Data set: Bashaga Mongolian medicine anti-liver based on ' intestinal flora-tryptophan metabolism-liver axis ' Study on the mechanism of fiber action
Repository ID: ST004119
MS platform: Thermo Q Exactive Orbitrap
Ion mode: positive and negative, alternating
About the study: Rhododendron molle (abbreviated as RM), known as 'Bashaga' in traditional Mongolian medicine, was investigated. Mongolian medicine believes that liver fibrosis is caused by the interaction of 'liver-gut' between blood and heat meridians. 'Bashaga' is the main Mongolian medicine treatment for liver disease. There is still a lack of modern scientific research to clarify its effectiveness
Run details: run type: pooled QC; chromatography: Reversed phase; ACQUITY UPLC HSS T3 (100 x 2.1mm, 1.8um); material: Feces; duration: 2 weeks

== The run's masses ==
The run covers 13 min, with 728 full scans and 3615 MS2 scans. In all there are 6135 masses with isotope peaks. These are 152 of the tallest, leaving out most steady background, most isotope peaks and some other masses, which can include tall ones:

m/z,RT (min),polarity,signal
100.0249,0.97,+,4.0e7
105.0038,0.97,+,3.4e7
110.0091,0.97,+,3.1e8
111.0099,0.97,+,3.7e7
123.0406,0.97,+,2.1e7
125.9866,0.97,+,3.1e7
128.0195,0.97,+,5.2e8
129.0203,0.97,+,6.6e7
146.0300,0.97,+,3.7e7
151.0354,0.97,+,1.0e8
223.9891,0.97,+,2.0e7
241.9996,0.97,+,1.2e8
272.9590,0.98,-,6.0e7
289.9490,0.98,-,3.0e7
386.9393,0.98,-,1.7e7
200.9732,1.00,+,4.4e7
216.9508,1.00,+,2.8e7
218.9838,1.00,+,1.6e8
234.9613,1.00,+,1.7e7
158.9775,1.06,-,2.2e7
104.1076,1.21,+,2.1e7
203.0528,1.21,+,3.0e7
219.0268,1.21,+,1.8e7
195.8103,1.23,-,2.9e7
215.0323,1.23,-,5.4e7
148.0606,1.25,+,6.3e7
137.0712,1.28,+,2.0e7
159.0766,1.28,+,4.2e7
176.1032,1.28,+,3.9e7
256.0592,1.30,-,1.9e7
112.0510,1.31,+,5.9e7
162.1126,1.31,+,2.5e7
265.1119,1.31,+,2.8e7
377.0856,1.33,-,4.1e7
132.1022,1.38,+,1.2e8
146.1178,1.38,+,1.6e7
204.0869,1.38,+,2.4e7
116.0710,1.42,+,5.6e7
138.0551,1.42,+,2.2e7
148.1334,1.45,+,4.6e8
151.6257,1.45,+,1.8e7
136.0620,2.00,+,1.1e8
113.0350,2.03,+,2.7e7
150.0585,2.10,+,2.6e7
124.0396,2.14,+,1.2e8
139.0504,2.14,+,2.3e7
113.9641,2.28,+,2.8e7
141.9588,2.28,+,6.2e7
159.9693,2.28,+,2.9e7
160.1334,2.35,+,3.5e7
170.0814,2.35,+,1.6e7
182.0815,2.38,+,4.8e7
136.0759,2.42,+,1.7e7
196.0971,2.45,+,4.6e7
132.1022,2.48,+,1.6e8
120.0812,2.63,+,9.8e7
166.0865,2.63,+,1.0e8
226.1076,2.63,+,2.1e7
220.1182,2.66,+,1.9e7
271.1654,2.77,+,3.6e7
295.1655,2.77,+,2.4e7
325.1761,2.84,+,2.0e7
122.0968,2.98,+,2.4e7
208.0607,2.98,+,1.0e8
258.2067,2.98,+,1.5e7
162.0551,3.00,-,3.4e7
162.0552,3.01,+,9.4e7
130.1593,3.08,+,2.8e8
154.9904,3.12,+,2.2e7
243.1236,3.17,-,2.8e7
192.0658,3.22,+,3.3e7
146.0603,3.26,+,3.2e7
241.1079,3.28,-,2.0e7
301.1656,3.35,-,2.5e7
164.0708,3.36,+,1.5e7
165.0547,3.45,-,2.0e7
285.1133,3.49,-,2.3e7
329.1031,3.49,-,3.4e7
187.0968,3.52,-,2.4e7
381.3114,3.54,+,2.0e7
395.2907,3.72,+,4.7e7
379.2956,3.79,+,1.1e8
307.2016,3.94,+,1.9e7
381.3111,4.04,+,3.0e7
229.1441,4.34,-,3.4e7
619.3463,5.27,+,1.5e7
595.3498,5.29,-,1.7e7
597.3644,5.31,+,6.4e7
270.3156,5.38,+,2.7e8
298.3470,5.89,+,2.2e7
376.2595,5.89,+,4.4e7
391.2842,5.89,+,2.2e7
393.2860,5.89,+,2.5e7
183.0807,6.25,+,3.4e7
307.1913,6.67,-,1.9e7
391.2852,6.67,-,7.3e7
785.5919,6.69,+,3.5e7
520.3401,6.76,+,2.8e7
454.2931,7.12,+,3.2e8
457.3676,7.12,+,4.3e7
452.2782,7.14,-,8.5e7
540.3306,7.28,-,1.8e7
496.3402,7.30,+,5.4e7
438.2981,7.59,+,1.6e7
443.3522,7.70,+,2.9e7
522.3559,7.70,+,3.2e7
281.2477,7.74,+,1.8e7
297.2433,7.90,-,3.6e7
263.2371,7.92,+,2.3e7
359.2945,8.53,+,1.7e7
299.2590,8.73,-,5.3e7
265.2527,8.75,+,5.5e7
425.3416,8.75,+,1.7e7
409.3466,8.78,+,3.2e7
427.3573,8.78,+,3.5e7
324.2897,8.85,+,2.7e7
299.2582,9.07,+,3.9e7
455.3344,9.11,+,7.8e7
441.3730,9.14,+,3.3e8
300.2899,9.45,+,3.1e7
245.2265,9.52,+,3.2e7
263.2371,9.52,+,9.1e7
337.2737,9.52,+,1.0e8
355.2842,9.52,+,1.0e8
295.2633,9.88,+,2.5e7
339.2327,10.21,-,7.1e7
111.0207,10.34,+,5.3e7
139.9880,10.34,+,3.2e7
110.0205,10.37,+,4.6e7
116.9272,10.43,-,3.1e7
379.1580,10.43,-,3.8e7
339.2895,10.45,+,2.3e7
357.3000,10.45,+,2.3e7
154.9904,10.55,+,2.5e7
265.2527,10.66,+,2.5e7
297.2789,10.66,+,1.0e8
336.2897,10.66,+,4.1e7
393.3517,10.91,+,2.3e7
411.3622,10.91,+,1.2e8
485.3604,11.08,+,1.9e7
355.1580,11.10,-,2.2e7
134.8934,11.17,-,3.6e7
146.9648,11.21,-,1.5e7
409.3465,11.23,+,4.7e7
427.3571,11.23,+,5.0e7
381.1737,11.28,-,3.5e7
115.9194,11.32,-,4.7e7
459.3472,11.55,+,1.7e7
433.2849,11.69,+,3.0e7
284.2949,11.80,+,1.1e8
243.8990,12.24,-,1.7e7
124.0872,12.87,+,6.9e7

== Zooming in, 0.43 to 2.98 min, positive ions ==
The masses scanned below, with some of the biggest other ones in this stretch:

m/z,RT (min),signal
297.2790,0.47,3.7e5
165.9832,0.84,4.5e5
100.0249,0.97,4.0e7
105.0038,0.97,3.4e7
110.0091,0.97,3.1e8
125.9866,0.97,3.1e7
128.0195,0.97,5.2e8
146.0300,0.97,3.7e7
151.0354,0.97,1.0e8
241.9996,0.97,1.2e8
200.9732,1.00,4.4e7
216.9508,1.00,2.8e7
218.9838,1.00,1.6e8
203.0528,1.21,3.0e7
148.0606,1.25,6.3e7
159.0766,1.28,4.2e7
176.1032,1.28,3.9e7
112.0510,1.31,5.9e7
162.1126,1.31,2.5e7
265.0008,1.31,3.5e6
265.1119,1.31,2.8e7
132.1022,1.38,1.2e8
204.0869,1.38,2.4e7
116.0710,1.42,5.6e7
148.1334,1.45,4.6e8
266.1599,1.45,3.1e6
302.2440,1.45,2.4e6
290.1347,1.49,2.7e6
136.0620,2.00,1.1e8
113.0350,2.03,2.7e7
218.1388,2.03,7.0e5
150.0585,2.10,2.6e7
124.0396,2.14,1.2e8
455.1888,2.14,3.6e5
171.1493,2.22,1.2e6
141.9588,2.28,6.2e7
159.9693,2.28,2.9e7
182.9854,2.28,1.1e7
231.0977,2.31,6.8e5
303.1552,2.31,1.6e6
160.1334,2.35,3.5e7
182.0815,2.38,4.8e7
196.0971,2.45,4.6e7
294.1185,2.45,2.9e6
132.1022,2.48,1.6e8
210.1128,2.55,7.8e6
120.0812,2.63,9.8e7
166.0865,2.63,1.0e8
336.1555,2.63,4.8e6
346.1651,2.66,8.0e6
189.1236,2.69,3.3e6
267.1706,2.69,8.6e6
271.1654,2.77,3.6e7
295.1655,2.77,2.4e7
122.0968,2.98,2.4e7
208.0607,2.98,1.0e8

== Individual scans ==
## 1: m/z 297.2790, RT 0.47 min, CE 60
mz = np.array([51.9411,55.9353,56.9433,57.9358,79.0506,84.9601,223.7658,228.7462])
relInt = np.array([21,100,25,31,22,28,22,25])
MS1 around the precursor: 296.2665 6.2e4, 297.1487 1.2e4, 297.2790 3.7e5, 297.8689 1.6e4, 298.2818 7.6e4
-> Tentative composition C19H37O2+. Some main peaks are unassigned, so the spectrum may be mixed.

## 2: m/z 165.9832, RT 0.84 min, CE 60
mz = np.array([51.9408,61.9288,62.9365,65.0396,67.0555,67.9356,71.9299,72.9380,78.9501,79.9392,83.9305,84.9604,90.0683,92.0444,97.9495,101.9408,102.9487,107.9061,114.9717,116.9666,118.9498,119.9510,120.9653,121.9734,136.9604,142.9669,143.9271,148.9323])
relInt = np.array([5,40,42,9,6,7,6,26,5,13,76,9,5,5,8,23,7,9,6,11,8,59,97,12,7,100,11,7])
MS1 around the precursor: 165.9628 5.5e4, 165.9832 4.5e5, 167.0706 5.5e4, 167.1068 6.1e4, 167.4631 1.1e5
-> Reads as inorganic or metal-containing ion.

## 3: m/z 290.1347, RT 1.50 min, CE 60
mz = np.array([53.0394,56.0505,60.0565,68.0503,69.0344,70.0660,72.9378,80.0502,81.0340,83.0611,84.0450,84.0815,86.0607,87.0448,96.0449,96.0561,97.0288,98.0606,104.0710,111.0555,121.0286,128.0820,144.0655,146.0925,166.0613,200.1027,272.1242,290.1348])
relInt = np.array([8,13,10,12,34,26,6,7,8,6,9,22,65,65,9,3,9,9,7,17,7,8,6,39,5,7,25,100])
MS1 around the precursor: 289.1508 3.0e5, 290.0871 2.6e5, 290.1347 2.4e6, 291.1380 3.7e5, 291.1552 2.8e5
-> The ion is C11H20N3O6+. A better scan would help confirm this.
Assigned peaks: m/z 53.0394 C4H5+ | m/z 56.0505 C3H6N+ | m/z 68.0503 C4H6N+ | m/z 69.0344 C4H5O+ | m/z 70.0660 C4H8N+ | m/z 80.0502 C5H6N+ | m/z 81.0340 C5H5O+ | m/z 83.0611 C4H7N2+ | m/z 84.0450 C4H6NO+ | m/z 84.0815 C5H10N+ | m/z 86.0607 C4H8NO+ | m/z 87.0448 C4H7O2+ | m/z 96.0449 C5H6NO+ | m/z 96.0561 C4H6N3+ | m/z 97.0288 C5H5O2+ | m/z 98.0606 C5H8NO+ | m/z 104.0710 C4H10NO2+ | m/z 111.0555 C5H7N2O+ | m/z 121.0286 C7H5O2+ | m/z 128.0820 C5H10N3O+ | m/z 144.0655 C6H10NO3+ | m/z 146.0925 C5H12N3O2+ | m/z 290.1348 C11H20N3O6+ precursor

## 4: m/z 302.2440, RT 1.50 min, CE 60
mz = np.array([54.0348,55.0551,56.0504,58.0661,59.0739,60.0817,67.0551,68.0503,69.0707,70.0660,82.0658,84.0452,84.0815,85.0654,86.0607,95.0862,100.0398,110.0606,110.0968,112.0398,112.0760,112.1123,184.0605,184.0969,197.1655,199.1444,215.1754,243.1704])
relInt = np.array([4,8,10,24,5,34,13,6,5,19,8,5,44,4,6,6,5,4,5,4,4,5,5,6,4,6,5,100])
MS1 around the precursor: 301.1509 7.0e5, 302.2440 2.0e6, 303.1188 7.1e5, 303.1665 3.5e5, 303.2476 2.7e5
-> Tentative composition C15H32N3O3+.
Assigned peaks: m/z 54.0348 C3H4N+ | m/z 55.0551 C4H7+ | m/z 56.0504 C3H6N+ | m/z 58.0661 C3H8N+ | m/z 60.0817 C3H10N+ | m/z 67.0551 C5H7+ | m/z 68.0503 C4H6N+ | m/z 69.0707 C5H9+ | m/z 70.0660 C4H8N+ | m/z 82.0658 C5H8N+ | m/z 84.0452 C4H6NO+ | m/z 84.0815 C5H10N+ | m/z 85.0654 C5H9O+ | m/z 86.0607 C4H8NO+ | m/z 95.0862 C7H11+ | m/z 100.0398 C4H6NO2+ | m/z 110.0606 C6H8NO+ | m/z 110.0968 C7H12N+ | m/z 112.1123 C7H14N+ | m/z 197.1655 C11H21N2O+ | m/z 199.1444 C10H19N2O2+

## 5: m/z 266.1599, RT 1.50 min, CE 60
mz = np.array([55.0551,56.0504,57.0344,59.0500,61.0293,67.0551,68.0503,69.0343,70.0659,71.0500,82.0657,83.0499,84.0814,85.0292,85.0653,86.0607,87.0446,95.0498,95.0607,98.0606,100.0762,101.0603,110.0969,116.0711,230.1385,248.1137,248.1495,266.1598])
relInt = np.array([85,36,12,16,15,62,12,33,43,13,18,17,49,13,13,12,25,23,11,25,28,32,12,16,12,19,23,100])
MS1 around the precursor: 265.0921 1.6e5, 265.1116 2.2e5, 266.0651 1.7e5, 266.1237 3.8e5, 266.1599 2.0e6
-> Likely formula C11H23NO6 ([M+H]+, ion C11H24NO6+).
Assigned peaks: m/z 55.0551 C4H7+ | m/z 56.0504 C3H6N+ | m/z 57.0344 C3H5O+ | m/z 59.0500 C3H7O+ | m/z 61.0293 C2H5O2+ | m/z 67.0551 C5H7+ | m/z 68.0503 C4H6N+ | m/z 69.0343 C4H5O+ | m/z 70.0659 C4H8N+ | m/z 71.0500 C4H7O+ | m/z 82.0657 C5H8N+ | m/z 83.0499 C5H7O+ | m/z 84.0814 C5H10N+ | m/z 85.0292 C4H5O2+ | m/z 85.0653 C5H9O+ | m/z 86.0607 C4H8NO+ | m/z 87.0446 C4H7O2+ | m/z 95.0498 C6H7O+ | m/z 98.0606 C5H8NO+ | m/z 100.0762 C5H10NO+ | m/z 101.0603 C5H9O2+ | m/z 110.0969 C7H12N+ | m/z 116.0711 C5H10NO2+ | m/z 248.1495 C11H22NO5+ (H2O lost) | m/z 266.1598 C11H24NO6+ precursor

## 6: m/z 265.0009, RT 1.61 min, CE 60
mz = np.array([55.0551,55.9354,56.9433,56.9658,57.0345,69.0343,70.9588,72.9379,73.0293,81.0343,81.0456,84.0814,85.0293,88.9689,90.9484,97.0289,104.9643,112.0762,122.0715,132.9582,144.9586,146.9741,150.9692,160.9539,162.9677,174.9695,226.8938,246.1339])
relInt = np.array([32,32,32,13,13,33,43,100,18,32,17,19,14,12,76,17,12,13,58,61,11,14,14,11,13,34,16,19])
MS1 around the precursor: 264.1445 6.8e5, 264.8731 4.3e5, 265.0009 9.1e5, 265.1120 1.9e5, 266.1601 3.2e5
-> Reads as inorganic or metal-containing ion.

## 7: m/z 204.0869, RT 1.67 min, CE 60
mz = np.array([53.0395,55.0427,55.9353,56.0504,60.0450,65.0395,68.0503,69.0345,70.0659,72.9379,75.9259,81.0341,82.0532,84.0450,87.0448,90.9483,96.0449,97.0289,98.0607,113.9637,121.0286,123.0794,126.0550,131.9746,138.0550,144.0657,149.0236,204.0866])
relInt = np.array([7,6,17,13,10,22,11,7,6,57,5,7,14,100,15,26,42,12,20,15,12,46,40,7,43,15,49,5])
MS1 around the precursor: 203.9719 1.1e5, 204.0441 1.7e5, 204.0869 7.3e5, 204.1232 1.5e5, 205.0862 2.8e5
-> The ion is C8H14NO5+.
Assigned peaks: m/z 53.0395 C4H5+ | m/z 56.0504 C3H6N+ | m/z 60.0450 C2H6NO+ | m/z 65.0395 C5H5+ | m/z 68.0503 C4H6N+ | m/z 69.0345 C4H5O+ | m/z 70.0659 C4H8N+ | m/z 81.0341 C5H5O+ | m/z 84.0450 C4H6NO+ | m/z 87.0448 C4H7O2+ | m/z 96.0449 C5H6NO+ | m/z 97.0289 C5H5O2+ | m/z 98.0607 C5H8NO+ | m/z 121.0286 C7H5O2+ | m/z 126.0550 C6H8NO2+ (C2H6O3 lost) | m/z 138.0550 C7H8NO2+ | m/z 144.0657 C6H10NO3+ (C2H4O2 lost) | m/z 204.0866 C8H14NO5+ precursor

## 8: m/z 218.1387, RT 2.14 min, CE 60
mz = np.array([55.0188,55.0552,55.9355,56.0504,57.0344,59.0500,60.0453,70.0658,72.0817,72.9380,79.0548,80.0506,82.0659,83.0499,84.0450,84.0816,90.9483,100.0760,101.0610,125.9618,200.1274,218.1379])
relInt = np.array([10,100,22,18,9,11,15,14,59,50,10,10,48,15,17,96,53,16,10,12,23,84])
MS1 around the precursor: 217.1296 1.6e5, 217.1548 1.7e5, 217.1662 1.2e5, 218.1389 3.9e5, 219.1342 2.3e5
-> Neutral losses: C6H10O4 to 72.0817. Fragments with one fitting formula: 100.0760 C5H10NO+, 84.0816 C5H10N+, 84.0450 C4H6NO+, 83.0499 C5H7O+, 82.0659 C5H8N+, 70.0658 C4H8N+. Commonly read as 84.0816 (lysine or pipecolate immonium), 84.0450 (glutamate or glutamine fragment), though other structures fit.

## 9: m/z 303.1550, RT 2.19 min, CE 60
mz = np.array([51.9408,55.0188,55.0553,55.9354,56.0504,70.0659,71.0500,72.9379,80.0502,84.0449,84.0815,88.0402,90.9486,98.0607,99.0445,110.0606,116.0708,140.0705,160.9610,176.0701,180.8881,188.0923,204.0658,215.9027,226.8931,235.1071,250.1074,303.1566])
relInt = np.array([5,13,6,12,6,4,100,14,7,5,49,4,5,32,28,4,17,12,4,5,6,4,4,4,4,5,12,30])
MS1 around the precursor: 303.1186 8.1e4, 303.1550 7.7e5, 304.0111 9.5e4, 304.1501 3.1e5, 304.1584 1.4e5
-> Tentative formulas, best first: C13H23N2O6+, score 0.67. If right, neutral C13H22N2O6, [M+H]+. Assuming C13H23N2O6+: fragments: 204.0658 C11H10NO3+, 188.0923 C8H14NO4+, 140.0705 C7H10NO2+, 116.0708 C5H10NO2+, 110.0606 C6H8NO+, 99.0445 C5H7O2+, 98.0607 C5H8NO+, 84.0815 C5H10N+, 84.0449 C4H6NO+, 80.0502 C5H6N+, 71.0500 C4H7O+, 56.0504 C3H6N+, 55.0553 C4H7+, 55.0188 C3H3O+.

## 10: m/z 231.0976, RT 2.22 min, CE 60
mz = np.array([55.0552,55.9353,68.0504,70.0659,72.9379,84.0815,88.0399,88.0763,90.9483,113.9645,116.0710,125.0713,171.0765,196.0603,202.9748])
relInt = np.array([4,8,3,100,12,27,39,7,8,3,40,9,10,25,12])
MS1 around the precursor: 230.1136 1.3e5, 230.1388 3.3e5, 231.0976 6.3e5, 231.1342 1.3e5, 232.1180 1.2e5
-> [M+H]+ of C9H14N2O5; a weak lead is Aspartyl-proline, NC(CC(=O)O)C(=O)N1CCCC1C(=O)O or something close to it.
Assigned peaks: m/z 70.0659 C4H8N+ | m/z 84.0815 C5H10N+ | m/z 88.0399 C3H6NO2+ | m/z 88.0763 C4H10NO+ | m/z 116.0710 C5H10NO2+ | m/z 125.0713 C6H9N2O+ | m/z 171.0765 C7H11N2O3+ (C2H4O2 lost)

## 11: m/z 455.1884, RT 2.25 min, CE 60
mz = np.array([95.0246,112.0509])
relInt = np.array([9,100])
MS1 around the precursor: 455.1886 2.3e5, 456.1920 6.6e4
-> Fragments with one fitting formula: 112.0509 C4H6N3O+, 95.0246 C4H3N2O+. Tentative formulas, best first: C18H27N6O8+, score 0.33.

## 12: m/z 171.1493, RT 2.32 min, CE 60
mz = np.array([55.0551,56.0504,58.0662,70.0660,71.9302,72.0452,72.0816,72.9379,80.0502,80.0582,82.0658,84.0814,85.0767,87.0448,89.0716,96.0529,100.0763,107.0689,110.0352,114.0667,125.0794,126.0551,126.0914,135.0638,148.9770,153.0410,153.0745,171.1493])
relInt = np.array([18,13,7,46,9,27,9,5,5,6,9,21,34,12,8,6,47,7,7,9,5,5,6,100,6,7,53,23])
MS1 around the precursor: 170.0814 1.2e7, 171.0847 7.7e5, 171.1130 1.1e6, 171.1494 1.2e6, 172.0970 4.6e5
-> Tentative composition C9H19N2O+. The spectrum may be mixed.
Assigned peaks: m/z 55.0551 C4H7+ | m/z 56.0504 C3H6N+ | m/z 58.0662 C3H8N+ | m/z 70.0660 C4H8N+ | m/z 72.0452 C3H6NO+ (C6H13N lost) | m/z 72.0816 C4H10N+ (C5H9NO lost) | m/z 80.0502 C5H6N+ | m/z 82.0658 C5H8N+ (C4H11NO lost) | m/z 84.0814 C5H10N+ (C4H9NO lost) | m/z 85.0767 C4H9N2+ (C5H10O lost) | m/z 89.0716 C3H9N2O+ (C6H10 lost) | m/z 100.0763 C5H10NO+ (C4H9N lost) | m/z 126.0914 C7H12NO+ (C2H7N lost) | m/z 171.1493 C9H19N2O+ precursor

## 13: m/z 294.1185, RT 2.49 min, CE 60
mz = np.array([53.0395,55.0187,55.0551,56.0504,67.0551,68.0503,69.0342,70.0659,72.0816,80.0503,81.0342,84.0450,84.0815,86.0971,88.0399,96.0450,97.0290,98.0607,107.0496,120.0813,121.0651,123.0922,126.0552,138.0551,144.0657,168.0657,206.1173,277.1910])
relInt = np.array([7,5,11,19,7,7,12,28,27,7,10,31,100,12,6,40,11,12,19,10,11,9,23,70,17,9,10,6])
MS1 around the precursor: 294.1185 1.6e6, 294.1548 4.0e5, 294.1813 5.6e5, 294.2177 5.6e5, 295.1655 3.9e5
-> [M+H]+ of C11H19NO8; a weak lead is N-Acetylmuramic Acid, CC(=O)NC1C(O)OC(CO)C(O)C1OC(C)C(=O)O or something close to it. The spectrum may be mixed.
Ranked candidates for C11H19NO8 [M+H]+: N-Acetylmuramic Acid, CC(=O)NC1C(O)OC(CO)C(O)C1OC(C)C(=O)O 39% | none of these 61%
Assigned peaks: m/z 53.0395 C4H5+ | m/z 55.0187 C3H3O+ | m/z 55.0551 C4H7+ | m/z 56.0504 C3H6N+ | m/z 67.0551 C5H7+ | m/z 68.0503 C4H6N+ | m/z 69.0342 C4H5O+ | m/z 70.0659 C4H8N+ | m/z 72.0816 C4H10N+ | m/z 80.0503 C5H6N+ | m/z 81.0342 C5H5O+ | m/z 84.0450 C4H6NO+ | m/z 84.0815 C5H10N+ | m/z 86.0971 C5H12N+ | m/z 88.0399 C3H6NO2+ | m/z 96.0450 C5H6NO+ | m/z 97.0290 C5H5O2+ | m/z 98.0607 C5H8NO+ | m/z 107.0496 C7H7O+ | m/z 120.0813 C8H10N+ | m/z 121.0651 C8H9O+ | m/z 126.0552 C6H8NO2+ | m/z 138.0551 C7H8NO2+ | m/z 144.0657 C6H10NO3+ | m/z 168.0657 C8H10NO3+

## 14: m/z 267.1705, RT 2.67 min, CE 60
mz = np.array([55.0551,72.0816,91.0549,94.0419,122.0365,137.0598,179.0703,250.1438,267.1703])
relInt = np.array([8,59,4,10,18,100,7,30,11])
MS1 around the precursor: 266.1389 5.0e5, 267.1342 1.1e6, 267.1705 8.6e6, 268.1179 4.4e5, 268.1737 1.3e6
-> Likely COc1cc(CCC(=O)NCCCCN)ccc1O (C14H22N2O3, [M+H]+).
Ranked candidates for C14H22N2O3 [M+H]+: COc1cc(CCC(=O)NCCCCN)ccc1O 75% | none of these 25%
Assigned peaks: m/z 55.0551 C4H7+ | m/z 72.0816 C4H10N+ (*CCCCN) | m/z 122.0365 C7H6O2+• | m/z 137.0598 C8H9O2+ (*Cc1ccc(O)c(OC)c1) | m/z 179.0703 C10H11O3+ (*C(=O)CCc1ccc(O)c(OC)c1) | m/z 267.1703 C14H23N2O3+ precursor

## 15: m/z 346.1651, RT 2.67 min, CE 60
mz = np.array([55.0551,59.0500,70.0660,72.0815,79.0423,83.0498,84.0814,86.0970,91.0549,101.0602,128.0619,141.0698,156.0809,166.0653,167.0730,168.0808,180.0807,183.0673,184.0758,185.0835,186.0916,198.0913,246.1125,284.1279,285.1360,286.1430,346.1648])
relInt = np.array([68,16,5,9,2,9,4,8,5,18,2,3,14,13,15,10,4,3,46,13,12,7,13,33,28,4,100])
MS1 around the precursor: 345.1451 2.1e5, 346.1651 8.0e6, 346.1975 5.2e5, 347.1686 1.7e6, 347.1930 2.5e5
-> Fragments with one fitting formula: 101.0602 C5H9O2+, 91.0549 C7H7+, 86.0970 C5H12N+, 84.0814 C5H10N+, 83.0498 C5H7O+, 72.0815 C4H10N+, 70.0660 C4H8N+.

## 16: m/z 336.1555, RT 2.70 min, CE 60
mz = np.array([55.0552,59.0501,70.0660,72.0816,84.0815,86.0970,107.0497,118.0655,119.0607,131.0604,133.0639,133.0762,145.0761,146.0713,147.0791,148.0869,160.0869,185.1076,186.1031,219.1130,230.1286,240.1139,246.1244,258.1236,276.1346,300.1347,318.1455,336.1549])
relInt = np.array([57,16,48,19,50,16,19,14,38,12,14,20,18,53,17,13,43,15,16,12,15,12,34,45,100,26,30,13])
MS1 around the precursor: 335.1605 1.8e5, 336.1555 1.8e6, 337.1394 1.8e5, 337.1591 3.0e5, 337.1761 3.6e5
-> Neutral losses: H2O to 318.1455, 2 H2O to 300.1347, C2H4O2 to 276.1346, C8H13NO5 to 133.0762. Fragments with one fitting formula: 133.0762 C8H9N2+, 119.0607 C7H7N2+, 118.0655 C8H8N+, 107.0497 C7H7O+, 86.0970 C5H12N+, 84.0815 C5H10N+, 72.0816 C4H10N+, 70.0660 C4H8N+. Commonly read as 86.0970 (leucine or isoleucine immonium), 84.0815 (lysine or pipecolate immonium), 70.0660 (proline immonium), though other structures fit.

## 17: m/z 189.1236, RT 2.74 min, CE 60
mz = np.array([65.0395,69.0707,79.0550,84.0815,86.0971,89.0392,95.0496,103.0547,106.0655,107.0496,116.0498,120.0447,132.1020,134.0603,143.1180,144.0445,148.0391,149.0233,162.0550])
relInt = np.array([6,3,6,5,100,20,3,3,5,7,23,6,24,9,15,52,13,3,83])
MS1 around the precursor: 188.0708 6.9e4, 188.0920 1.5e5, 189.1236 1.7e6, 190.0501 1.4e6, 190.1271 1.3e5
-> Likely formula C8H16N2O3 ([M+H]+, ion C8H17N2O3+). Some main peaks are unassigned, so the spectrum may be mixed.

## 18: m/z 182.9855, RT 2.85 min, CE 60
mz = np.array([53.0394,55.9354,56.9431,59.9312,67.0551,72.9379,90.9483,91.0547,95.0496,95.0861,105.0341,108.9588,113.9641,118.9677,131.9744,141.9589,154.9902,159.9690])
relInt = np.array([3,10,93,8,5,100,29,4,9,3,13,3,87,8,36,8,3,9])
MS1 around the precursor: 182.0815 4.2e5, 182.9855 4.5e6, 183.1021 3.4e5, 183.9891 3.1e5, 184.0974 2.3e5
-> Reads as inorganic or metal-containing ion.

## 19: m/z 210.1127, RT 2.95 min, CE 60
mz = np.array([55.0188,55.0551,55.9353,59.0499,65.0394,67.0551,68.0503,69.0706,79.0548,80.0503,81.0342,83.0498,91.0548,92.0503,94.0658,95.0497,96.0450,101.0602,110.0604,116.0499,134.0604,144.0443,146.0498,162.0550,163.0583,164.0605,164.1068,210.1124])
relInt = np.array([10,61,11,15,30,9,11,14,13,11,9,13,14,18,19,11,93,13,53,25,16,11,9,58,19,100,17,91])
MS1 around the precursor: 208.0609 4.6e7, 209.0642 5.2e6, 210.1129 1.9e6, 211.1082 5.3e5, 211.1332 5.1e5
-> Tentative composition C11H16NO3+.
Ranked candidates for C11H15NO3 [M+H]+: Cc1ncc(CO)c2c1OC(C)(C)OC2 20% | none of these 80%
Assigned peaks: m/z 55.0188 C3H3O+ | m/z 55.0551 C4H7+ | m/z 59.0499 C3H7O+ | m/z 65.0394 C5H5+ | m/z 67.0551 C5H7+ | m/z 68.0503 C4H6N+ | m/z 69.0706 C5H9+ | m/z 79.0548 C6H7+ | m/z 80.0503 C5H6N+ | m/z 81.0342 C5H5O+ | m/z 83.0498 C5H7O+ | m/z 91.0548 C7H7+ | m/z 92.0503 C6H6N+ | m/z 94.0658 C6H8N+ | m/z 95.0497 C6H7O+ | m/z 96.0450 C5H6NO+ | m/z 101.0602 C5H9O2+ | m/z 110.0604 C6H8NO+ | m/z 116.0499 C8H6N+ | m/z 134.0604 C8H8NO+ (C3H8O2 lost) | m/z 144.0443 C9H6NO+ | m/z 162.0550 C9H8NO2+ | m/z 210.1124 C11H16NO3+ precursor

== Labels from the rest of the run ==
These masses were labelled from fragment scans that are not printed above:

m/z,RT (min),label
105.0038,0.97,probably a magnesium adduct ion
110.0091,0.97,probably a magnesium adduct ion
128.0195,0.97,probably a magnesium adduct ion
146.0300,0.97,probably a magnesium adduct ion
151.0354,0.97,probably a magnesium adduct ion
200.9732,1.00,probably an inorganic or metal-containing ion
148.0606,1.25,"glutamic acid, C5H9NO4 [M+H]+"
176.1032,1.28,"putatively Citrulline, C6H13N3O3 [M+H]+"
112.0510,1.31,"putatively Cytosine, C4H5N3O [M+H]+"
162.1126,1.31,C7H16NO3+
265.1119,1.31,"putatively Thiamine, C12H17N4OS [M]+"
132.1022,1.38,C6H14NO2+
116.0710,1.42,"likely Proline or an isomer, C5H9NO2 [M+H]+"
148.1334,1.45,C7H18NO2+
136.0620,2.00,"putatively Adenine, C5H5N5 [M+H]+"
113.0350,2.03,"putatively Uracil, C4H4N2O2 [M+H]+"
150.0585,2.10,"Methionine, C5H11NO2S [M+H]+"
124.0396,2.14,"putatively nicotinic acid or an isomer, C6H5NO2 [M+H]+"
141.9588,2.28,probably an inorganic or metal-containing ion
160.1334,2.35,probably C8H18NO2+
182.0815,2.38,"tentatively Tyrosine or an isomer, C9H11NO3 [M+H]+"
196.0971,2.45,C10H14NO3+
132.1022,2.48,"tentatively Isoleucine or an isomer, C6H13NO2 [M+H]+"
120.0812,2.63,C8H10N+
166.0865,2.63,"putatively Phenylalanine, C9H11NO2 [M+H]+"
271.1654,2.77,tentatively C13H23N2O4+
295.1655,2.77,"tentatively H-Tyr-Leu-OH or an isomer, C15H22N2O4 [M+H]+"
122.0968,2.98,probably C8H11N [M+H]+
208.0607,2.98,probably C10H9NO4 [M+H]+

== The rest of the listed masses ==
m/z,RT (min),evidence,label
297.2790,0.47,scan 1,tentatively C19H37O2+ (the spectrum may be mixed)
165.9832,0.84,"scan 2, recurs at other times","probably an inorganic or metal-containing ion (perhaps background, or a peak's tail)"
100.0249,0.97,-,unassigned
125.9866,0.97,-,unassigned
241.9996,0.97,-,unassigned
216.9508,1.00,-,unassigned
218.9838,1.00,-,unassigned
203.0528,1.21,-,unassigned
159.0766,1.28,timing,probably [M+H-NH3]+ of the molecule that gives 176.1032 (putatively Citrulline)
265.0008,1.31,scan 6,probably an inorganic or metal-containing ion
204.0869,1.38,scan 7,C8H14NO5+
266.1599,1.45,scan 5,probably C11H23NO6 [M+H]+
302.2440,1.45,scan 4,tentatively C15H32N3O3+
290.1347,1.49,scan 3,probably C11H20N3O6+
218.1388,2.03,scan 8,unassigned
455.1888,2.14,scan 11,unassigned
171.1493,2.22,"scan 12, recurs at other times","tentatively C9H19N2O+ (the spectrum may be mixed) (perhaps background, or a peak's tail)"
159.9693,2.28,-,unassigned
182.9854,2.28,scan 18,probably an inorganic or metal-containing ion
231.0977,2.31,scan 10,"tentatively Aspartyl-proline or an isomer, C9H14N2O5 [M+H]+"
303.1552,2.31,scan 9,unassigned
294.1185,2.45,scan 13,"tentatively N-Acetylmuramic Acid or an isomer, C11H19NO8 [M+H]+ (the spectrum may be mixed)"
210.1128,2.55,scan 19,tentatively C11H16NO3+
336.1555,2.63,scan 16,unassigned
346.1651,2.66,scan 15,unassigned
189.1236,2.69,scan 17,probably C8H16N2O3 [M+H]+ (the spectrum may be mixed)
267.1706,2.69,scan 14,"likely COc1cc(CCC(=O)NCCCCN)ccc1O, C14H22N2O3 [M+H]+"

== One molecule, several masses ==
- At 1.28 min, 2 masses probably come from one molecule, putatively Citrulline (C6H13N3O3): 176.1032 [M+H]+ and 159.0766 [M+H-NH3]+.